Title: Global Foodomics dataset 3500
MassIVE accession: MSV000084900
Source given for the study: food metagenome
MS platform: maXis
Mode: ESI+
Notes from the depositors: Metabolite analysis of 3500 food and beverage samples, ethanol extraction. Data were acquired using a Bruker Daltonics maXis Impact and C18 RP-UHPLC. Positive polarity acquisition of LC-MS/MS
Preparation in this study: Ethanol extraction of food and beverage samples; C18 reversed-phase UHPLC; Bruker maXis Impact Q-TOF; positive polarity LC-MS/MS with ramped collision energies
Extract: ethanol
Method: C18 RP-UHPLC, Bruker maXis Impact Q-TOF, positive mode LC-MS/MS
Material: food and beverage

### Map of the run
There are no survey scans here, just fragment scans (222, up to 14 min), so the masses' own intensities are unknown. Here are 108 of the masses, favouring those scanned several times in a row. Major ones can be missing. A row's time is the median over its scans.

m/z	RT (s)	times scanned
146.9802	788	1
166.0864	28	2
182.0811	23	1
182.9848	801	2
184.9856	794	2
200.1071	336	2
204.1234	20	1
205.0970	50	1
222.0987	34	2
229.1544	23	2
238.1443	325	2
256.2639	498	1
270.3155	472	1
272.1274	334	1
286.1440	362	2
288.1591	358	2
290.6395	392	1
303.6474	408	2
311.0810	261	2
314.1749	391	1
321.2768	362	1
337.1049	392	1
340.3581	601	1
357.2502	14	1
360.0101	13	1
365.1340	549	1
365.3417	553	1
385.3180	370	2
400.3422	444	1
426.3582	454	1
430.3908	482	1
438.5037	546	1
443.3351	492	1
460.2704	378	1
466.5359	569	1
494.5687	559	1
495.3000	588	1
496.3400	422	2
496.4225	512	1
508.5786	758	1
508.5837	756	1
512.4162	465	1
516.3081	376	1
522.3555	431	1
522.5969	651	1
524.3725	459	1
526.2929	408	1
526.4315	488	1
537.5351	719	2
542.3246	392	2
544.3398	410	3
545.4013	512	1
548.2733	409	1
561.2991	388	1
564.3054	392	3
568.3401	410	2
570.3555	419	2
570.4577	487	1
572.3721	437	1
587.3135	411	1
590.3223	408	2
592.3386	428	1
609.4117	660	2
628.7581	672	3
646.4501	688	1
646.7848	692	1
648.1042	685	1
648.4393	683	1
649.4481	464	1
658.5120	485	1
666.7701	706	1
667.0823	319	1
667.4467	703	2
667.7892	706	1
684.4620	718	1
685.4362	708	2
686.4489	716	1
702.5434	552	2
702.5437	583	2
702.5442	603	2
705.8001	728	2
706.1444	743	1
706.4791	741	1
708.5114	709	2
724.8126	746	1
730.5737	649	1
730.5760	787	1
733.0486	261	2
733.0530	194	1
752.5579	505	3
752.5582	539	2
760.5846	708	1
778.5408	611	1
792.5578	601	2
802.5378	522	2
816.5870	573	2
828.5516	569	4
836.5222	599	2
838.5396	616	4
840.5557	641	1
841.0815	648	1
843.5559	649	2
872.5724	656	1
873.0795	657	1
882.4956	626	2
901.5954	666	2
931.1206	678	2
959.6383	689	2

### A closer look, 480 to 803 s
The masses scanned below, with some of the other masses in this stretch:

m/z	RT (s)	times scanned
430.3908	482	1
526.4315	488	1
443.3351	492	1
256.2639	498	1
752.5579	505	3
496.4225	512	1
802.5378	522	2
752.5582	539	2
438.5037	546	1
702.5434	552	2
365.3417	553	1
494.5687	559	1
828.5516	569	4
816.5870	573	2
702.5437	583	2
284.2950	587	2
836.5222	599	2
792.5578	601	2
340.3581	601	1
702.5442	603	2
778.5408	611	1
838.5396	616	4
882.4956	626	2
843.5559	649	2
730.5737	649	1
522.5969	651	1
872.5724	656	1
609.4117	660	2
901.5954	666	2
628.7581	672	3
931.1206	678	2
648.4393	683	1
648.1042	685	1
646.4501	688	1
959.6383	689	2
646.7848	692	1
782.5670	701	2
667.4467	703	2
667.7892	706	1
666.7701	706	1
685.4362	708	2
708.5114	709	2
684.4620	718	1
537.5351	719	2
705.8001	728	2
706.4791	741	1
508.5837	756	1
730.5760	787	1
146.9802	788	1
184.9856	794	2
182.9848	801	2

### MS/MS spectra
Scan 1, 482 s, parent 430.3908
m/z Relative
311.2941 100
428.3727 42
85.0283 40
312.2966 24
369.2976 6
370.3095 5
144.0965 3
Ion formula probably C25H52NO4+.
Chance of each structure for C25H52NO4 [M]+:
21% bis(2-hydroxyethyl)-methyl-(2-octadecanoyloxyethyl)azanium, CCCCCCCCCCCCCCCCCC(=O)OCC[N+](C)(CCO)CCO
79% something else
Peaks:
311.2941 = C20H39O2+
85.0283 = C4H5O2+

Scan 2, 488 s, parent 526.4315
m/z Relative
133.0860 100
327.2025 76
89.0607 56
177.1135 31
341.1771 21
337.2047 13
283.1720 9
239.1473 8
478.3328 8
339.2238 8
Likely formula C27H56O8 ([M+NH4]+, ion C27H60NO8+). This scan alone may not settle the call.
Chance of each structure for C27H56O8 [M+NH4]+:
15% CCCCCCCCCCCCCOCCOCCOCCOCCOCCOCCOCCO
8% CCCCCCCCCCCC(C)OCCOCCOCCOCCOCCOCCOCCO (in silico)
77% something else
Peaks:
327.2025 = C14H31O8+

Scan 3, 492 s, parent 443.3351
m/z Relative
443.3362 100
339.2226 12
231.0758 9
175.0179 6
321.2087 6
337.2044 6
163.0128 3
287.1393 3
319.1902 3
Ion formula probably C23H48NaO6+. This ion alone may not settle the call.

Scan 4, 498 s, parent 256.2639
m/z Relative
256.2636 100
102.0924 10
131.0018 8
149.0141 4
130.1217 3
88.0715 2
Ion formula probably C16H34NO+.

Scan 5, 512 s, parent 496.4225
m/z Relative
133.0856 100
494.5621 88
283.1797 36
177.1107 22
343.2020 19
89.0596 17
[M+NH4]+ of C26H54O7; a weak lead is 3,6,9,12,15,18-Hexaoxadotriacontan-1-ol, CCCCCCCCCCCCCCOCCOCCOCCOCCOCCOCCO or something close to it.

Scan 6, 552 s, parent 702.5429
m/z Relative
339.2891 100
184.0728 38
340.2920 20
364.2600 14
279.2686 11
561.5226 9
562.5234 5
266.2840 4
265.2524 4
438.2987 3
Composition C39H77NO7P+; not identified further. Likely class: Glycerophospholipids.
Peaks:
561.5226 = C37H69O3+
364.2600 = C18H39NO4P+
339.2891 = C21H39O3+
279.2686 = C19H35O+
266.2840 = C18H36N+
265.2524 = C18H33O+

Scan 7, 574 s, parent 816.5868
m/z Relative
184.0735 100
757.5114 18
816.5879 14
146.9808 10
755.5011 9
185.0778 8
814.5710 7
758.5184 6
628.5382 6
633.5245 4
Ion formula probably C46H84NNaO7P+. Likely class: Glycerophospholipids.

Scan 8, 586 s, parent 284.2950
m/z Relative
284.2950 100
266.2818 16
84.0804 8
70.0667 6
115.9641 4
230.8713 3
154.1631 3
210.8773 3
Likely formula C18H37NO ([M+H]+, ion C18H38NO+).

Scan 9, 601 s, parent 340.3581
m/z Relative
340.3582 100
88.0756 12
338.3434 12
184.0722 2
Likely formula C22H45NO ([M+H]+, ion C22H46NO+).

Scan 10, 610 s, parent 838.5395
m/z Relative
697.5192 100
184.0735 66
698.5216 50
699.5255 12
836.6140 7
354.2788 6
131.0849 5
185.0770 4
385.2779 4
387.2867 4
Ion formula probably C49H77NO8P+.
Peaks:
697.5192 = C47H69O4+
354.2788 = C24H36NO+
131.0849 = C10H11+

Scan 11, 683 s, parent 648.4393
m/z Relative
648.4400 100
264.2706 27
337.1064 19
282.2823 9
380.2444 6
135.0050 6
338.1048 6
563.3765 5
Ion formula probably C39H63NNaO3S+. This scan alone may not settle the call.

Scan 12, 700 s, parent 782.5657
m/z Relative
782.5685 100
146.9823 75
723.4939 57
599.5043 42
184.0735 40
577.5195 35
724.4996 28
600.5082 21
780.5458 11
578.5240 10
Probably PC 34:1, C42H82NO8P, as [M+Na]+.
Peaks:
782.5685 = precursor
723.4939 = C39H73NaO8P+ (loss of C3H9N)
146.9823 = C2H5NaO4P+

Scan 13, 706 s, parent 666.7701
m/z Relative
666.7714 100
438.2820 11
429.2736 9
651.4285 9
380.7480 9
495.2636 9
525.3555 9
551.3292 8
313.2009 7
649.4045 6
Reads as inorganic or metal-containing ion. This scan alone may not settle the call.

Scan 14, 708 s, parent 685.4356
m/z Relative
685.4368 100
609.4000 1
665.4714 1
Ion formula probably C42H63NaO4P+. This ion alone may not settle the call.

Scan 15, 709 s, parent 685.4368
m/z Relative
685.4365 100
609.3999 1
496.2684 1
Ion formula probably C42H63NaO4P+. This ion alone may not settle the call.

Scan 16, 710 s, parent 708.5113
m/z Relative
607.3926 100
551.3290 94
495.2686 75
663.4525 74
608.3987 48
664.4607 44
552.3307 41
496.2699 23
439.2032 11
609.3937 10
Ranked ion formulas (unconfirmed): C44H71NO4P+ 0.10. Losses from the precursor: C2H7N to 663.4525.

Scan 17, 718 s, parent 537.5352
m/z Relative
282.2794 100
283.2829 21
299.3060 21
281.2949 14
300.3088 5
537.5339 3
[M+H]+ of C34H68N2O2; a weak lead is N-[2-(hexadecanoylamino)ethyl]hexadecanamide, CCCCCCCCCCCCCCCC(=O)NCCNC(=O)CCCCCCCCCCCCCCC or something close to it.
Peaks:
537.5339 = precursor
299.3060 = C18H39N2O+
282.2794 = C18H36NO+
281.2949 = C18H37N2+

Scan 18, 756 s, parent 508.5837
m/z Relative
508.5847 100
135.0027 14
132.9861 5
Ion formula probably C35H74N+. This scan alone may not settle the call.

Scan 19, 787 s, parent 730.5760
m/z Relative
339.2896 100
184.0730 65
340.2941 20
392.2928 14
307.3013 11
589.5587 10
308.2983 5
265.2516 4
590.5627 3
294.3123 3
Composition C41H81NO7P+; not identified further.
Peaks:
589.5587 = C39H73O3+
392.2928 = C20H43NO4P+
339.2896 = C21H39O3+

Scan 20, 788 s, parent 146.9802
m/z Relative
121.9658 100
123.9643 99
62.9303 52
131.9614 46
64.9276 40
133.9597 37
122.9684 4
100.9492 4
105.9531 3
Reads as inorganic or metal-containing ion.

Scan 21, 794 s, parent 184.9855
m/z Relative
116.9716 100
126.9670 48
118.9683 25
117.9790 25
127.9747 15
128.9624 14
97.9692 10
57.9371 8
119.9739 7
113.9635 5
Reads as inorganic or metal-containing ion.

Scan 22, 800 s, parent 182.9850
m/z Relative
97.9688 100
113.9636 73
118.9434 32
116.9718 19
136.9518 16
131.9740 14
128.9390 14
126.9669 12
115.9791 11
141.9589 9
Reads as inorganic or metal-containing ion.

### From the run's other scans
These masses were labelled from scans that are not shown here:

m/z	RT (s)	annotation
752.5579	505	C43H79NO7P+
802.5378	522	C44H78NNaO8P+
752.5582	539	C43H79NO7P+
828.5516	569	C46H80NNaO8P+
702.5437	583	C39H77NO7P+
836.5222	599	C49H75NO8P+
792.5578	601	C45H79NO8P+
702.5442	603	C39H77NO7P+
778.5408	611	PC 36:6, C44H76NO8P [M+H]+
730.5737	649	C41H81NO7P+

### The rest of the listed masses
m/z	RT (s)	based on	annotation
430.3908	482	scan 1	tentatively C25H52NO4+
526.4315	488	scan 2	probably C27H56O8 [M+NH4]+
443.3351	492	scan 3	tentatively C23H48NaO6+
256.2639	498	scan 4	tentatively C16H34NO+
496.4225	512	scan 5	tentatively 3,6,9,12,15,18-Hexaoxadotriacontan-1-ol or an isomer, C26H54O7 [M+NH4]+, usually a lab contaminant
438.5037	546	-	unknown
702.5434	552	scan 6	C39H77NO7P+
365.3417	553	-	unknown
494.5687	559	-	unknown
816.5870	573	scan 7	tentatively C46H84NNaO7P+
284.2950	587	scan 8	probably C18H37NO [M+H]+
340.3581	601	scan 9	probably C22H45NO [M+H]+
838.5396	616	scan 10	tentatively C49H77NO8P+
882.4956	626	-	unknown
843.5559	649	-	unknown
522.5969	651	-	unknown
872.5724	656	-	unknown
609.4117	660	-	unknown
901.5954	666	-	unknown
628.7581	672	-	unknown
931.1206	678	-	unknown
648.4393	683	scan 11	tentatively C39H63NNaO3S+
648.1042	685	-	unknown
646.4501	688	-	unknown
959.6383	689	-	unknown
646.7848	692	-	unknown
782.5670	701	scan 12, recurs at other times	likely PC 34:1, C42H82NO8P [M+Na]+ (perhaps background, or a peak's tail)
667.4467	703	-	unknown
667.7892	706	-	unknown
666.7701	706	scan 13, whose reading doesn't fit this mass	unknown
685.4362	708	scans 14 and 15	tentatively C42H63NaO4P+
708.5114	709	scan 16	unknown
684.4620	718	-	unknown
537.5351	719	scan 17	tentatively N-[2-(hexadecanoylamino)ethyl]hexadecanamide or an isomer, C34H68N2O2 [M+H]+, usually a lab contaminant
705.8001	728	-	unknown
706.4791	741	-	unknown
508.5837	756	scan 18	tentatively C35H74N+
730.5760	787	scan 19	C41H81NO7P+
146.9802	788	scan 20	probably an inorganic or metal-containing ion
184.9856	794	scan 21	probably an inorganic or metal-containing ion
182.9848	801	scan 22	probably an inorganic or metal-containing ion